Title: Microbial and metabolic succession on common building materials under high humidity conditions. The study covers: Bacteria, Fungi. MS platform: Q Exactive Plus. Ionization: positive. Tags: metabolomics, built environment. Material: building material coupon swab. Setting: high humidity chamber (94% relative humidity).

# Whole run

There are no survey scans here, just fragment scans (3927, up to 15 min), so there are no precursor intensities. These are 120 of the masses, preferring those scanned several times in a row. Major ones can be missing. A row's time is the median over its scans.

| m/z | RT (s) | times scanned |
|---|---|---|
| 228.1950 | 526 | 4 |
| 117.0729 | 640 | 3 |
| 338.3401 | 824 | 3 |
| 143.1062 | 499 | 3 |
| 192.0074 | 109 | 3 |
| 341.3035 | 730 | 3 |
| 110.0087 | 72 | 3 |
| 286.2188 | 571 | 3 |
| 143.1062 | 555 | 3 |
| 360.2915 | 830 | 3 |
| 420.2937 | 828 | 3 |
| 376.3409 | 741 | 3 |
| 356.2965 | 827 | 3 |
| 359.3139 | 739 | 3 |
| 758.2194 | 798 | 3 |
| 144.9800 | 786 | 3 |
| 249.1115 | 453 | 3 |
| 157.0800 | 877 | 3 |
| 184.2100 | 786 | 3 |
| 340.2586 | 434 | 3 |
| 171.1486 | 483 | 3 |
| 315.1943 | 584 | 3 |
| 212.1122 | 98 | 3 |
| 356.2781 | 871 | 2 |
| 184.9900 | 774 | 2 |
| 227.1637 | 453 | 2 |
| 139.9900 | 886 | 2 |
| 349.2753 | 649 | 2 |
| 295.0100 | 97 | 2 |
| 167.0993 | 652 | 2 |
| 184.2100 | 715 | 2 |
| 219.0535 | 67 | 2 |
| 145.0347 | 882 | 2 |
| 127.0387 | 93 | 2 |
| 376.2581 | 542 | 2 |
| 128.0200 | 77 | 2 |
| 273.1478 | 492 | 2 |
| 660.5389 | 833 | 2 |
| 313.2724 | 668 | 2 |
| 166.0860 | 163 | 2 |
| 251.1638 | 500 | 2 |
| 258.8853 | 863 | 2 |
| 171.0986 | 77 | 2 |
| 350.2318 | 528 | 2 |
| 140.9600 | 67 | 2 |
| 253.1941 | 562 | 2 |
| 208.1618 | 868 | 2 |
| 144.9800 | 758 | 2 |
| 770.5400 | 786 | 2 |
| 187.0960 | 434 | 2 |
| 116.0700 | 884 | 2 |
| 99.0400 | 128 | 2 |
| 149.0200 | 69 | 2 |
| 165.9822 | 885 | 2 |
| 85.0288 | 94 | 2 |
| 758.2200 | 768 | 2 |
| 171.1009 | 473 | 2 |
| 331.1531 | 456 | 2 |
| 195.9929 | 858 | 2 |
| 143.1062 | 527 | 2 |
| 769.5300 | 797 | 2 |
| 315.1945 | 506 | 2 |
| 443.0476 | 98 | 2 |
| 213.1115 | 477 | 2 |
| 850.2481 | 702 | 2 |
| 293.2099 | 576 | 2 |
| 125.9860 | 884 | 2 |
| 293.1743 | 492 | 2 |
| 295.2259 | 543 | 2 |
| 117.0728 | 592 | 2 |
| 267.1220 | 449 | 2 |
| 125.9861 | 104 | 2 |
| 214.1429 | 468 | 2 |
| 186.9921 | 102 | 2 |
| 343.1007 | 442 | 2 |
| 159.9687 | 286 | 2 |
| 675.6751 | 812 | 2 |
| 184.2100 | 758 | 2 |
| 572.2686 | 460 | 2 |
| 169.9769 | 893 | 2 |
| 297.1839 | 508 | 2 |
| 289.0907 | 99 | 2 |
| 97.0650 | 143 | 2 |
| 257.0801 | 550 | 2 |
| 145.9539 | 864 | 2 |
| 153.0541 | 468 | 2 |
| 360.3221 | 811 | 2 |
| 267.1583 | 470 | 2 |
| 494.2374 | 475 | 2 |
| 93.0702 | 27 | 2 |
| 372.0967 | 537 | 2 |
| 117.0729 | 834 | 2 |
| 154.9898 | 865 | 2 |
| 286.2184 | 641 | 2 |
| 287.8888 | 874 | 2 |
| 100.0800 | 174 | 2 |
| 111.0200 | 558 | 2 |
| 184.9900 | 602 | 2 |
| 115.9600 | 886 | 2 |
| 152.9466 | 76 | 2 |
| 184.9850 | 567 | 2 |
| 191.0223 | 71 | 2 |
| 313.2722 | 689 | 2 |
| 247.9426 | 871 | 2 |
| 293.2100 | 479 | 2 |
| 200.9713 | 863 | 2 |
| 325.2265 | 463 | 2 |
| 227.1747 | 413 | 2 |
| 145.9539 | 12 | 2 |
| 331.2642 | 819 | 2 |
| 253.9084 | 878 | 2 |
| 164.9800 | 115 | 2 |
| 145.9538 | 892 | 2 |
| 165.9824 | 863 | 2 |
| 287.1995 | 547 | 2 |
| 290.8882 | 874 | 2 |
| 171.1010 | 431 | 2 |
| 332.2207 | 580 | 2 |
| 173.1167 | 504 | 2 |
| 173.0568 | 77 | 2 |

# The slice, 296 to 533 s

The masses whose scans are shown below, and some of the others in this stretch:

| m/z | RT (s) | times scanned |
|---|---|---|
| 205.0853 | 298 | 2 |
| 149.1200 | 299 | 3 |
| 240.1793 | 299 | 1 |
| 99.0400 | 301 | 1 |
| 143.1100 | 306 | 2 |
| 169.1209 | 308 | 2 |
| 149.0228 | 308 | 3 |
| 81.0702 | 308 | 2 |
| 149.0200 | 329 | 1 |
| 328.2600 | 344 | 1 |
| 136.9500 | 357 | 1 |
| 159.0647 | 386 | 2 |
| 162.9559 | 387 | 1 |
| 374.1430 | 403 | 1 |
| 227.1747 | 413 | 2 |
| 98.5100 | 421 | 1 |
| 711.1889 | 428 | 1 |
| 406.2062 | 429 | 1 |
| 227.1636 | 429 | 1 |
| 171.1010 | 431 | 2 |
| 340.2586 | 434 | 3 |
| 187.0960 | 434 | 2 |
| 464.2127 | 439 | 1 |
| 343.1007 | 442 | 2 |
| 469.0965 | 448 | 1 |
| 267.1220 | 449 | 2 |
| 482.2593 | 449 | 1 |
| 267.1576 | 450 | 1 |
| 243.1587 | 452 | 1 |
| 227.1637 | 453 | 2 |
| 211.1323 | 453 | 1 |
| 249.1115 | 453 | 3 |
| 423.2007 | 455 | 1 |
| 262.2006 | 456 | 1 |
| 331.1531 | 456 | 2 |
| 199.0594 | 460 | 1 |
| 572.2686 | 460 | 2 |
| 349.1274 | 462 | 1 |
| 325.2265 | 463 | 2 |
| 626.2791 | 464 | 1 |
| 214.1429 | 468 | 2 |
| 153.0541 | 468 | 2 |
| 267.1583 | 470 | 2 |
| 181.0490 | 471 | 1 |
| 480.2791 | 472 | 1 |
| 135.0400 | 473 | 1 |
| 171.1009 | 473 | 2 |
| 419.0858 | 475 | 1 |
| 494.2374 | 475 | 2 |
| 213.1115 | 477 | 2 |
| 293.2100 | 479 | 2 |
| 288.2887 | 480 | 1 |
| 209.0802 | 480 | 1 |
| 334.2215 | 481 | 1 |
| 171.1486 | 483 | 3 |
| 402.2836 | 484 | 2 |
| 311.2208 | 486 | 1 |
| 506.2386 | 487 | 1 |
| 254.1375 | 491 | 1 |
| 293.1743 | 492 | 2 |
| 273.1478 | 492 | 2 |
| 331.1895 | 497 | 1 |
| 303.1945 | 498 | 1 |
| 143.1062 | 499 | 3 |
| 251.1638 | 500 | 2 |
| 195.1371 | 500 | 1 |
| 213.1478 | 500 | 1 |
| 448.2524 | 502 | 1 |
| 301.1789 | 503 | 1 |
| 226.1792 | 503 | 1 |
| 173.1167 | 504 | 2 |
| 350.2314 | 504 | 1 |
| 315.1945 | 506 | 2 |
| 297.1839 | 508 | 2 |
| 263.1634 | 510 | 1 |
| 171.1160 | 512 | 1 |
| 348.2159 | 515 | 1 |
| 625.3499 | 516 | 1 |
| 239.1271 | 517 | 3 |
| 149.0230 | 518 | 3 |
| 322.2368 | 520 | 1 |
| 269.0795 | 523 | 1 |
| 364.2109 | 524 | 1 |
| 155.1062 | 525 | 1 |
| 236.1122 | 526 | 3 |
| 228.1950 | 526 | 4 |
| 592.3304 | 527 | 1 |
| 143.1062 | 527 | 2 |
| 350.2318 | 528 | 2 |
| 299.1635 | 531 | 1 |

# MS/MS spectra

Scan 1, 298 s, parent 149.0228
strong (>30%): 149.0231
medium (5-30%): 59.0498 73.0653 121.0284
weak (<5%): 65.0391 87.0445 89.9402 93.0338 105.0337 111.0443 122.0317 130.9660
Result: The ion is C8H5O3+. Possibly formed in the source.

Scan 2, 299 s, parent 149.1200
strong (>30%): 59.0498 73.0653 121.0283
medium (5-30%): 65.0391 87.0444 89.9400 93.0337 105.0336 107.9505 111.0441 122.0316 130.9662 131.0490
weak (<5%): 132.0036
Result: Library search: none. No confident formula.

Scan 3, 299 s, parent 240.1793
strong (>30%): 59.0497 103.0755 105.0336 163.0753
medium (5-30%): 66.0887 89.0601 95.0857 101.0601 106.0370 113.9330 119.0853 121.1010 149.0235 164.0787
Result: The ion is C10H26NO5+.

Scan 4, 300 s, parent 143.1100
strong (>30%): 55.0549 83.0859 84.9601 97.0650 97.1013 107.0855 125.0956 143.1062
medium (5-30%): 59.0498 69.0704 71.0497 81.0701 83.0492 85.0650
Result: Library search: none. No confident formula.

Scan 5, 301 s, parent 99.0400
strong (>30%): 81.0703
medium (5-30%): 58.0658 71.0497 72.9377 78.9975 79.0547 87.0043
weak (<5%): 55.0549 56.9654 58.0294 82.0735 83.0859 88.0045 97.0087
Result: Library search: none. No confident formula.

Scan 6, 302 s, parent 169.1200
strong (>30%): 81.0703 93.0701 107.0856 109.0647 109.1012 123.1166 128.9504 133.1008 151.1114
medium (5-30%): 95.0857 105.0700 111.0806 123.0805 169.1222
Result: Ion C10H17O2+, likely [M+H]+ of C10H16O2; structure open.
Peak assignments: 169.1222 C10H17O2+ (precursor); 151.1114 C10H15O+ (H2O lost); 133.1008 C10H13+ (2 H2O lost); 123.1166 C9H15+ (CH2O2 lost); 123.0805 C8H11O+ (C2H6O lost); 111.0806 C7H11O+ (C3H6O lost); 109.1012 C8H13+ (C2H4O2 lost); 109.0647 C7H9O+ (C3H8O lost); 107.0856 C8H11+ (C2H6O2 lost); 105.0700 C8H9+; 95.0857 C7H11+ (C3H6O2 lost); 93.0701 C7H9+ (C3H8O2 lost); 81.0703 C6H9+ (C4H8O2 lost)

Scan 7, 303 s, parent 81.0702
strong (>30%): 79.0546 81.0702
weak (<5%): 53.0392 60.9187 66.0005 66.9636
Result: Best ion formula, uncertain: C6H9+.

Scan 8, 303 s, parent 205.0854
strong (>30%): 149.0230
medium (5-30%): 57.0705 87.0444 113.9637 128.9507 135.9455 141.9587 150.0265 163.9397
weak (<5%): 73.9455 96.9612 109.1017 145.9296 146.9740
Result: [M+H-H2O]+ of C12H14O4; a weak lead is Monobutyl phthalate, CCCCOC(=O)c1ccccc1C(=O)O or something close to it.
Candidates for C12H14O4 [M+H-H2O]+, with the chance of each: 0.30 Monobutyl phthalate, CCCCOC(=O)c1ccccc1C(=O)O; 0.70 none of these
Peak assignments: 149.0230 C8H5O3+ (C4H8 lost); 87.0444 C4H7O2+; 57.0705 C4H9+

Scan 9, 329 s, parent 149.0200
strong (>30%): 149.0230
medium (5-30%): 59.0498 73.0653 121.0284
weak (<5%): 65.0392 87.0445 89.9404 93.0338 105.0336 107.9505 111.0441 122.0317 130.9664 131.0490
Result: The ion is C8H5O3+.

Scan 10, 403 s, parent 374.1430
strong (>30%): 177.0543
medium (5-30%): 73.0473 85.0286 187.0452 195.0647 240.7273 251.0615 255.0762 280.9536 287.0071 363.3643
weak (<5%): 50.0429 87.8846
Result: [M+NH4]+ of C16H20O9; a weak lead is Feruloyl Hexoside, COc1cc(C=CC(=O)OC2OC(CO)C(O)C(O)C2O)ccc1O or something close to it.
Peak assignments: 195.0647 C10H11O4+; 187.0452 C4H11O8+; 177.0543 C10H9O3+; 85.0286 C4H5O2+

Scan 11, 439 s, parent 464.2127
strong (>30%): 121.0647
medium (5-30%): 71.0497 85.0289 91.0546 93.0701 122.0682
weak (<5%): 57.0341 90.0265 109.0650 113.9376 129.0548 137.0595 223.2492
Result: Ion C20H34NO11+, likely [M+NH4]+ of C20H30O11; structure open.
Candidates for C20H30O11 [M+NH4]+, with the chance of each: 0.07 COc1ccccc1COC1OC(COC2OC(C)C(O)C(O)C2O)C(O)C(O)C1O (in silico); 0.06 CC1OC(OCC2OC(Oc3ccc(CCO)cc3)C(O)C(O)C2O)C(O)C(O)C1O; 0.87 none of these
Peak assignments: 137.0595 C8H9O2+; 121.0647 C8H9O+; 93.0701 C7H9+; 91.0546 C7H7+; 85.0289 C4H5O2+; 71.0497 C4H7O+

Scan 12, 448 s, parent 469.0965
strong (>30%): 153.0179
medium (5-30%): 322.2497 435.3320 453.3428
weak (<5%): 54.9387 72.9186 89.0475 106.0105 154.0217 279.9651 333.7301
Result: Ion C20H21O13+, likely [M+H]+ of C20H20O13; structure open.
Candidates for C20H20O13 [M+H]+, with the chance of each: 0.13 ginnalin A, O=C(OCC1OCC(OC(=O)c2cc(O)c(O)c(O)c2)C(O)C1O)c1cc(O)c(O)c(O)c1; 0.87 none of these
Peak assignments: 153.0179 C7H5O4+

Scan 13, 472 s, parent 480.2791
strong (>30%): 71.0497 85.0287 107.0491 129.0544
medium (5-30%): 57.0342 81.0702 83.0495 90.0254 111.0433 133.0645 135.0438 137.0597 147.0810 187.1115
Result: Best ion formula, uncertain: C22H42NO10+.
Candidates for C22H38O10 [M+NH4]+, with the chance of each: 0.13 Linalool-3-Rutinoside, C=CC(C)(CCC=C(C)C)OC1OC(COC2OC(C)C(O)C(O)C2O)C(O)C(O)C1O; 0.06 CC1=CCC(C(C)(C)OC2OC(COC3OC(C)C(O)C(O)C3O)C(O)C(O)C2O)CC1; 0.03 Neryl rhamnosyl-glucoside, CC(C)=CCCC(C)=CCOC1OC(COC2OC(C)C(O)C(O)C2O)C(O)C(O)C1O; 0.78 none of these
Peak assignments: 187.1115 C13H15O+; 147.0810 C10H11O+; 137.0597 C8H9O2+; 135.0438 C8H7O2+; 133.0645 C9H9O+; 129.0544 C6H9O3+; 111.0433 C6H7O2+; 107.0491 C7H7O+; 85.0287 C4H5O2+; 83.0495 C5H7O+; 81.0702 C6H9+; 71.0497 C4H7O+; 57.0342 C3H5O+

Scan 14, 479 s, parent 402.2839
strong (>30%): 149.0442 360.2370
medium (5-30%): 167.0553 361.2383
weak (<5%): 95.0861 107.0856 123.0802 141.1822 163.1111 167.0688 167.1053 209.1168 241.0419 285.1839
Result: Reads as siloxane background ion.

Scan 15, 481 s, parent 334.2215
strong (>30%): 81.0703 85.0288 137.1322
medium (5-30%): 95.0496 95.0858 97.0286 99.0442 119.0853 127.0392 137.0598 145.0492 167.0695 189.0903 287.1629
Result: Ion C16H32NO6+, likely [M+NH4]+ of C16H28O6; structure open.
Candidates for C16H28O6 [M+NH4]+, with the chance of each: 0.08 linalool glucoside, C=CC(C)(CCC=C(C)C)OC1OC(CO)C(O)C(O)C1O; 0.06 Geranyl beta-D-glucopyranoside, CC(C)=CCCC(C)=CCOC1OC(CO)C(O)C(O)C1O; 0.86 none of these
Peak assignments: 167.0695 C9H11O3+; 145.0492 C6H9O4+; 137.1322 C10H17+; 137.0598 C8H9O2+; 127.0392 C6H7O3+; 119.0853 C9H11+; 99.0442 C5H7O2+; 97.0286 C5H5O2+; 95.0858 C7H11+; 95.0496 C6H7O+; 85.0288 C4H5O2+; 81.0703 C6H9+

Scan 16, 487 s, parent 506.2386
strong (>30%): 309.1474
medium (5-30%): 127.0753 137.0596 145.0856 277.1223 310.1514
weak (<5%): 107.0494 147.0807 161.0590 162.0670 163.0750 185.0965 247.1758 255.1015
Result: Ion C26H36NO9+, likely [M+NH4]+ of C26H32O9; structure open.
Peak assignments: 309.1474 C20H21O3+; 277.1223 C19H17O2+; 145.0856 C7H13O3+; 137.0596 C8H9O2+; 127.0753 C7H11O2+; 107.0494 C7H7O+

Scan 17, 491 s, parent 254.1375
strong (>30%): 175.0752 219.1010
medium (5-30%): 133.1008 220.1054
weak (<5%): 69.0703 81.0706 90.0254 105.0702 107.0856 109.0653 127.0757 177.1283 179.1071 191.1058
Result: Ion C13H20NO4+, likely [M+NH4]+ of C13H16O4; structure open.
Peak assignments: 219.1010 C13H15O3+ (H2O + NH3 lost); 175.0752 C11H11O2+; 133.1008 C10H13+; 107.0856 C8H11+; 105.0702 C8H9+

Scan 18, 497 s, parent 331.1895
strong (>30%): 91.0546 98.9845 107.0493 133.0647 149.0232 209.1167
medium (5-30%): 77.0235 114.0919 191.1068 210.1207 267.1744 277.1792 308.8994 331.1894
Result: The ion is C20H27O4+.
Peak assignments: 331.1894 C20H27O4+ (precursor); 277.1792 C17H25O3+ (C3H2O lost); 267.1744 C19H23O+ (CH2O2 + H2O lost); 209.1167 C12H17O3+; 191.1068 C12H15O2+; 149.0232 C8H5O3+; 133.0647 C9H9O+; 107.0493 C7H7O+; 91.0546 C7H7+; 77.0235 C2H5O3+

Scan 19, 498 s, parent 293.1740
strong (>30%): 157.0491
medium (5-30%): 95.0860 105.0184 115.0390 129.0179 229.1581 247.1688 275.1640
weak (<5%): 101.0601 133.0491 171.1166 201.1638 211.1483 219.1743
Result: The ion is C17H25O4+.
Peak assignments: 275.1640 C17H23O3+ (H2O lost); 247.1688 C16H23O2+ (CH2O2 lost); 229.1581 C16H21O+ (CH2O2 + H2O lost); 211.1483 C16H19+; 201.1638 C15H21+ (C2H4O4 lost); 157.0491 C7H9O4+; 129.0179 C5H5O4+; 115.0390 C5H7O3+; 105.0184 C3H5O4+; 95.0860 C7H11+

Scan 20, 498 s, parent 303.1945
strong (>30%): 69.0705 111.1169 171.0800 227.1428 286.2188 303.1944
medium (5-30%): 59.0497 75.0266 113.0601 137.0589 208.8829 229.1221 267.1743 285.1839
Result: Ion C19H27O3+, likely [M+H]+ of C19H26O3; structure open.
Peak assignments: 303.1944 C19H27O3+ (precursor); 285.1839 C19H25O2+ (H2O lost); 267.1743 C19H23O+ (2 H2O lost); 229.1221 C15H17O2+ (C4H10O lost); 227.1428 C16H19O+ (C3H8O2 lost); 171.0800 C12H11O+; 137.0589 C8H9O2+; 113.0601 C6H9O2+; 111.1169 C8H15+; 69.0705 C5H9+; 59.0497 C3H7O+

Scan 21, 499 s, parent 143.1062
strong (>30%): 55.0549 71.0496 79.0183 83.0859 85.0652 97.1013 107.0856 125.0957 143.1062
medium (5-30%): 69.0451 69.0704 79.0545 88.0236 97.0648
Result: Ion C8H15O2+, likely [M+H]+ of C8H14O2; structure open.
Candidates for C8H14O2 [M+H]+, with the chance of each: 0.15 CCCC1CCCC(=O)O1; 0.07 Cyclohexyl acetate, CC(=O)OC1CCCCC1; 0.03 hex-2-enyl acetate, CCCC=CCOC(C)=O; 0.75 none of these
Peak assignments: 143.1062 C8H15O2+ (precursor); 125.0957 C8H13O+ (H2O lost); 107.0856 C8H11+ (2 H2O lost); 97.1013 C7H13+ (CH2O2 lost); 97.0648 C6H9O+ (C2H6O lost); 85.0652 C5H9O+ (C3H6O lost); 83.0859 C6H11+ (C2H4O2 lost); 79.0545 C6H7+; 71.0496 C4H7O+ (C4H8O lost); 69.0704 C5H9+ (C3H6O2 lost); 55.0549 C4H7+ (C4H8O2 lost)

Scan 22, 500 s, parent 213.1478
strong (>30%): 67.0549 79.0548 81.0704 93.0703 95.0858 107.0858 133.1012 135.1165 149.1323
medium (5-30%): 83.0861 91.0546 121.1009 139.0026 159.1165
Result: The ion is C12H21O3+.
Peak assignments: 159.1165 C12H15+ (3 H2O lost); 149.1323 C11H17+ (CH2O2 + H2O lost); 135.1165 C10H15+ (C2H6O3 lost); 133.1012 C10H13+; 121.1009 C9H13+ (C3H8O3 lost); 107.0858 C8H11+; 95.0858 C7H11+; 93.0703 C7H9+; 91.0546 C7H7+; 83.0861 C6H11+; 81.0704 C6H9+; 79.0548 C6H7+; 67.0549 C5H7+

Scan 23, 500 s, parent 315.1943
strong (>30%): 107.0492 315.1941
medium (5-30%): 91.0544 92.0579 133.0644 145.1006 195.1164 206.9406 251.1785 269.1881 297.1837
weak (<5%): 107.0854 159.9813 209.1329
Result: The ion is C20H27O3+.
Peak assignments: 315.1941 C20H27O3+ (precursor); 297.1837 C20H25O2+ (H2O lost); 251.1785 C19H23+ (CH2O2 + H2O lost); 209.1329 C16H17+; 195.1164 C15H15+; 145.1006 C11H13+; 133.0644 C9H9O+; 107.0854 C8H11+; 107.0492 C7H7O+; 91.0544 C7H7+

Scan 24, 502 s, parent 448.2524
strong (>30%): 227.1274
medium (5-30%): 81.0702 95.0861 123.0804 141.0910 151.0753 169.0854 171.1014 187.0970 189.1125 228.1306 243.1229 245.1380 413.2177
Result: Ion C21H38NO9+, likely [M+NH4]+ of C21H34O9; structure open.
Peak assignments: 413.2177 C21H33O8+ (H2O + NH3 lost); 245.1380 C12H21O5+; 243.1229 C12H19O5+; 227.1274 C12H19O4+; 189.1125 C9H17O4+; 187.0970 C9H15O4+; 171.1014 C9H15O3+; 169.0854 C9H13O3+; 151.0753 C9H11O2+; 141.0910 C8H13O2+; 123.0804 C8H11O+; 95.0861 C7H11+; 81.0702 C6H9+

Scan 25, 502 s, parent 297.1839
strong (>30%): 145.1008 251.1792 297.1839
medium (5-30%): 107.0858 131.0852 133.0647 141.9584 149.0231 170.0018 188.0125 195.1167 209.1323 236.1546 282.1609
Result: The ion is C20H25O2+. Class: Prenol lipids.
Peak assignments: 297.1839 C20H25O2+ (precursor); 282.1609 C19H22O2+•; 251.1792 C19H23+ (CH2O2 lost); 236.1546 C18H20+•; 209.1323 C16H17+ (C4H8O2 lost); 195.1167 C15H15+; 145.1008 C11H13+; 133.0647 C9H9O+; 131.0852 C10H11+; 107.0858 C8H11+

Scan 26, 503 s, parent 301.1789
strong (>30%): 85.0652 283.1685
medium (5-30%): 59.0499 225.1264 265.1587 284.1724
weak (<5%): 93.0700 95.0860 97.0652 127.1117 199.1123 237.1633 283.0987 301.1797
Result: The ion is C19H25O3+.
Peak assignments: 301.1797 C19H25O3+ (precursor); 283.1685 C19H23O2+ (H2O lost); 265.1587 C19H21O+ (2 H2O lost); 225.1264 C16H17O+ (C3H8O2 lost); 85.0652 C5H9O+; 59.0499 C3H7O+

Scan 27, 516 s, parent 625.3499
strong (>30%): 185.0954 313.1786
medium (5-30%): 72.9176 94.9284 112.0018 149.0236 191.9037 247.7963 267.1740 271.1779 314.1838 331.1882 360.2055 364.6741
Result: Ion C40H49O6+, likely [2M+H]+ of C20H24O3; structure open. This ion alone may not settle the call.
Peak assignments: 331.1882 C20H27O4+; 313.1786 C20H25O3+; 267.1740 C19H23O+; 185.0954 C13H13O+; 149.0236 C8H5O3+

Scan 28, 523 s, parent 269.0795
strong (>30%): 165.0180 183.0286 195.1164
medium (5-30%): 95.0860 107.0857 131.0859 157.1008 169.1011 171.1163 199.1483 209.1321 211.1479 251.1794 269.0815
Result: Best ion formula, uncertain: C16H13O4+. Much of the strong signal is not assigned to this ion.

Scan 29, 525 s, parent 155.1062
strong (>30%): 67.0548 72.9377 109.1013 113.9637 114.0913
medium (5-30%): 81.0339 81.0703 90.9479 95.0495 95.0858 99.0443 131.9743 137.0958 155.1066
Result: Ion C9H15O2+, likely [M+H]+ of C9H14O2; structure open.
Candidates for C9H14O2 [M+H]+, with the chance of each: 0.15 5-pent-1-enyloxolan-2-one, CCCC=CC1CCC(=O)O1; 0.85 none of these
Peak assignments: 155.1066 C9H15O2+ (precursor); 137.0958 C9H13O+ (H2O lost); 109.1013 C8H13+ (CH2O2 lost); 99.0443 C5H7O2+ (C4H8 lost); 95.0858 C7H11+ (C2H4O2 lost); 95.0495 C6H7O+ (C3H8O lost); 81.0703 C6H9+ (C3H6O2 lost); 81.0339 C5H5O+ (C4H10O lost); 67.0548 C5H7+ (C4H8O2 lost)

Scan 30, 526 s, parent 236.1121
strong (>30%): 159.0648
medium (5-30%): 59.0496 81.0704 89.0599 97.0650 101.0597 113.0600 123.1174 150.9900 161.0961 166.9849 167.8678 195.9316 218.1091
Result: Ion C9H18NO6+, likely [M+NH4]+ of C9H14O6; structure open.
Candidates for C9H14O6 [M+NH4]+, with the chance of each: 0.24 triacetin, CC(=O)OCC(COC(C)=O)OC(C)=O; 0.24 1,1-diacetyloxypropan-2-yl acetate, CC(=O)OC(C)C(OC(C)=O)OC(C)=O; 0.52 none of these
Peak assignments: 159.0648 C7H11O4+ (C2H7NO2 lost); 113.0600 C6H9O2+; 101.0597 C5H9O2+; 97.0650 C6H9O+; 89.0599 C4H9O2+; 81.0704 C6H9+; 59.0496 C3H7O+

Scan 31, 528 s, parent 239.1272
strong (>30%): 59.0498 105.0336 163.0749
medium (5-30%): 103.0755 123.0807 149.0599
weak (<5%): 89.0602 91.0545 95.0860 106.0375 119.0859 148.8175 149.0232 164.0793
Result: Ion C13H19O4+, likely [M+H]+ of C13H18O4; structure open.
Candidates for C13H18O4 [M+H]+, with the chance of each: 0.14 2-[2-(2-methoxyethoxy)ethoxy]-1-phenylethanone, COCCOCCOCC(=O)c1ccccc1; 0.09 1-(2-hydroxypropoxy)propan-2-yl benzoate, CC(O)COCC(C)OC(=O)c1ccccc1; 0.77 none of these
Peak assignments: 163.0749 C10H11O2+ (C3H8O2 lost); 149.0599 C9H9O2+ (C4H10O2 lost); 123.0807 C8H11O+; 105.0336 C7H5O+; 103.0755 C5H11O2+; 59.0498 C3H7O+

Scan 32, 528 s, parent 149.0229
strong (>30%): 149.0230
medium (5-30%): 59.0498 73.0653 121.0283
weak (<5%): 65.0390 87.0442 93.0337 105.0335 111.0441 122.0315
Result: The ion is C8H5O3+. Possibly formed in the source.
Peak assignments: 149.0230 C8H5O3+ (precursor); 121.0283 C7H5O2+ (CO lost); 105.0335 C7H5O+ (CO2 lost); 93.0337 C6H5O+ (C2O2 lost); 65.0390 C5H5+ (C3O3 lost)

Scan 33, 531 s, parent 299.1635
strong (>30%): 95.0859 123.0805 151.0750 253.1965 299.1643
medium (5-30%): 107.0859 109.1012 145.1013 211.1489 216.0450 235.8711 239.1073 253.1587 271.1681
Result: The ion is C19H23O3+.
Peak assignments: 299.1643 C19H23O3+ (precursor); 271.1681 C18H23O2+ (CO lost); 253.1587 C18H21O+ (CH2O2 lost); 239.1073 C16H15O2+ (C3H8O lost); 211.1489 C16H19+ (C3H4O3 lost); 151.0750 C9H11O2+; 145.1013 C11H13+; 123.0805 C8H11O+; 109.1012 C8H13+; 107.0859 C8H11+; 95.0859 C7H11+

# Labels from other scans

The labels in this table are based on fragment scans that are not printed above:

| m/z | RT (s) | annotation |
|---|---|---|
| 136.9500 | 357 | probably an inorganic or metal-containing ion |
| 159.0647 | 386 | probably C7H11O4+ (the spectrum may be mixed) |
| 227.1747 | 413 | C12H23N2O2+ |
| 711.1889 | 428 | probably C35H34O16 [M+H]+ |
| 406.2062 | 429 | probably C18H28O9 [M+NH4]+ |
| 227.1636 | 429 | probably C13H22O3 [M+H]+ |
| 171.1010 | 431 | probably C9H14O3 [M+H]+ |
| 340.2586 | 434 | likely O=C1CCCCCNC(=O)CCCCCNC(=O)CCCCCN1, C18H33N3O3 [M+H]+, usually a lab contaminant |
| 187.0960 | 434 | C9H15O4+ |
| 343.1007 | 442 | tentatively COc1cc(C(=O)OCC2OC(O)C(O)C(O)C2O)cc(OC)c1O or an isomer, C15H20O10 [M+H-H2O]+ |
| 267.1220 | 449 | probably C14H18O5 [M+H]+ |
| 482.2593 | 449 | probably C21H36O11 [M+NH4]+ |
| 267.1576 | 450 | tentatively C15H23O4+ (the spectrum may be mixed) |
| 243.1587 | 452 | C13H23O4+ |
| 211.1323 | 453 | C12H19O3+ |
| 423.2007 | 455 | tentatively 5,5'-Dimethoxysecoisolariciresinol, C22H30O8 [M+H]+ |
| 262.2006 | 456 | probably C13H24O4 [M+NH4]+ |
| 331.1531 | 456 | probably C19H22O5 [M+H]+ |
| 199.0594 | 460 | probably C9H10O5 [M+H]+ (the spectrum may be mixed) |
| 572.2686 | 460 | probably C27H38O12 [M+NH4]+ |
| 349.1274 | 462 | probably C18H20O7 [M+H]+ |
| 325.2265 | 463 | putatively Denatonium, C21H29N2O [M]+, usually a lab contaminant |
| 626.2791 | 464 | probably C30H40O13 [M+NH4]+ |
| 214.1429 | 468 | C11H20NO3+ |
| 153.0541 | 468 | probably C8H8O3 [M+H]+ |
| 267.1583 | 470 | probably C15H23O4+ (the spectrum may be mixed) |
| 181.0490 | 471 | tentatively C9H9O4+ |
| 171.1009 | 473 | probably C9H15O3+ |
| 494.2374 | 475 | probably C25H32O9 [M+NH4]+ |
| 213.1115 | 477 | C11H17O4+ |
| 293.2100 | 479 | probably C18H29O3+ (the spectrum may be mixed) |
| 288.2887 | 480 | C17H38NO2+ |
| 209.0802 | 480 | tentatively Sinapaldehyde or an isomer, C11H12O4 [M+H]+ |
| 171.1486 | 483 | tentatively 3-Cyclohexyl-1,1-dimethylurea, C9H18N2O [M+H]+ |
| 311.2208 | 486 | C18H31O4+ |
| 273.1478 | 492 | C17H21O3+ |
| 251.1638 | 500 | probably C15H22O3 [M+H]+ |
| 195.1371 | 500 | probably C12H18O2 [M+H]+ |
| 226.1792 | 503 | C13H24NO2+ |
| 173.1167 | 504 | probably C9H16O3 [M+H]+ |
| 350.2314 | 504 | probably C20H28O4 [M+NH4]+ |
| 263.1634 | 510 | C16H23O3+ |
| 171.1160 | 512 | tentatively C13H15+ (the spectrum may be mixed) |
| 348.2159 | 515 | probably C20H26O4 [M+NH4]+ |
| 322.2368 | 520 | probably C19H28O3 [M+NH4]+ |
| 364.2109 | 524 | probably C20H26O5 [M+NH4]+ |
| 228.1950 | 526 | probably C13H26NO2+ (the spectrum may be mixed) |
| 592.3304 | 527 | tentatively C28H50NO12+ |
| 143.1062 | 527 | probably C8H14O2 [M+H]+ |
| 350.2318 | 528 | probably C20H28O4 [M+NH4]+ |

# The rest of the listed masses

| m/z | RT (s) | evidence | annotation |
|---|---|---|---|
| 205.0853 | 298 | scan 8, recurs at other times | tentatively Monobutyl phthalate or an isomer, C12H14O4 [M+H-H2O]+, usually a lab contaminant (perhaps background, or a peak's tail) |
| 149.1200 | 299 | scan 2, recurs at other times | unassigned (perhaps background, or a peak's tail) |
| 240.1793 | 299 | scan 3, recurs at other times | probably C10H26NO5+ (perhaps background, or a peak's tail) |
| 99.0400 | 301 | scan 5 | unassigned |
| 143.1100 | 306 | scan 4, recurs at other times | unassigned (perhaps background, or a peak's tail) |
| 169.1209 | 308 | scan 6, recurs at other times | probably C10H16O2 [M+H]+ (perhaps background, or a peak's tail) |
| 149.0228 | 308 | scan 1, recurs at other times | probably C8H5O3+ (perhaps background, or a peak's tail) |
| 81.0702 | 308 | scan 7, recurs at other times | tentatively C6H9+ (perhaps background, or a peak's tail) |
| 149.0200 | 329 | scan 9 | probably C8H5O3+ |
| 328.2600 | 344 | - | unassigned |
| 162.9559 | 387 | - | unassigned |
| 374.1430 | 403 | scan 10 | tentatively Feruloyl Hexoside or an isomer, C16H20O9 [M+NH4]+ |
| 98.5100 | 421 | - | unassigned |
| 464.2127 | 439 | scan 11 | probably C20H30O11 [M+NH4]+ |
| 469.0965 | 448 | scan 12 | probably C20H20O13 [M+H]+ |
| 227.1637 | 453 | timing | probably [M+H-H2O]+ of the molecule that gives 262.2006 (C13H24O4) |
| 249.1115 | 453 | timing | probably [M+H-H2O]+ of the molecule that gives 267.1220 (C14H18O5) |
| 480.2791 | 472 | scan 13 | tentatively C22H42NO10+ |
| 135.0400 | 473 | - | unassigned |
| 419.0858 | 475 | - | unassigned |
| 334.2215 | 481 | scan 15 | probably C16H28O6 [M+NH4]+ |
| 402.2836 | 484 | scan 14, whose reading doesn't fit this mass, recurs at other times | unassigned (perhaps background, or a peak's tail) |
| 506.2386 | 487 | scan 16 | probably C26H32O9 [M+NH4]+ |
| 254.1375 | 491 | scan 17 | probably C13H16O4 [M+NH4]+ |
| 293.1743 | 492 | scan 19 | C17H25O4+ |
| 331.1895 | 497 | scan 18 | C20H27O4+ |
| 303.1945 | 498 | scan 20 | probably C19H26O3 [M+H]+ |
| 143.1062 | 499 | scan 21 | probably C8H14O2 [M+H]+ |
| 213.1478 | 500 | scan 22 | C12H21O3+ |
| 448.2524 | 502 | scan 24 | probably C21H34O9 [M+NH4]+ |
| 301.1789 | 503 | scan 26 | C19H25O3+ |
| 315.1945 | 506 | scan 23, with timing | probably [M+H-H2O]+ of the molecule that gives 350.2314 (C20H28O4) |
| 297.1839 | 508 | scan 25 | C20H25O2+ |
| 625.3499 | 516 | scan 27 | probably C20H24O3 [2M+H]+ |
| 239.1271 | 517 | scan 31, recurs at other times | probably C13H18O4 [M+H]+ (perhaps background, or a peak's tail) |
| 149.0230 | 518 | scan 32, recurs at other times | C8H5O3+ (perhaps background, or a peak's tail) |
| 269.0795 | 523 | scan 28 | tentatively C16H13O4+ (the spectrum may be mixed) |
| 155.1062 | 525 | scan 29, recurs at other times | probably C9H14O2 [M+H]+ (perhaps background, or a peak's tail) |
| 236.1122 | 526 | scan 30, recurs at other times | probably C9H14O6 [M+NH4]+ (perhaps background, or a peak's tail) |
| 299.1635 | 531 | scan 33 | C19H23O3+ |

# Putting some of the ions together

- At 449 s, 2 masses probably come from one molecule, C14H18O5: 267.1220 [M+H]+ and 249.1115 [M+H-H2O]+.
- At 456 s, 2 masses probably come from one molecule, C13H24O4: 262.2006 [M+NH4]+ and 227.1637 [M+H-H2O]+.
- At 504 s, 2 masses probably come from one molecule, C20H28O4: 350.2314 [M+NH4]+ and 315.1945 [M+H-H2O]+.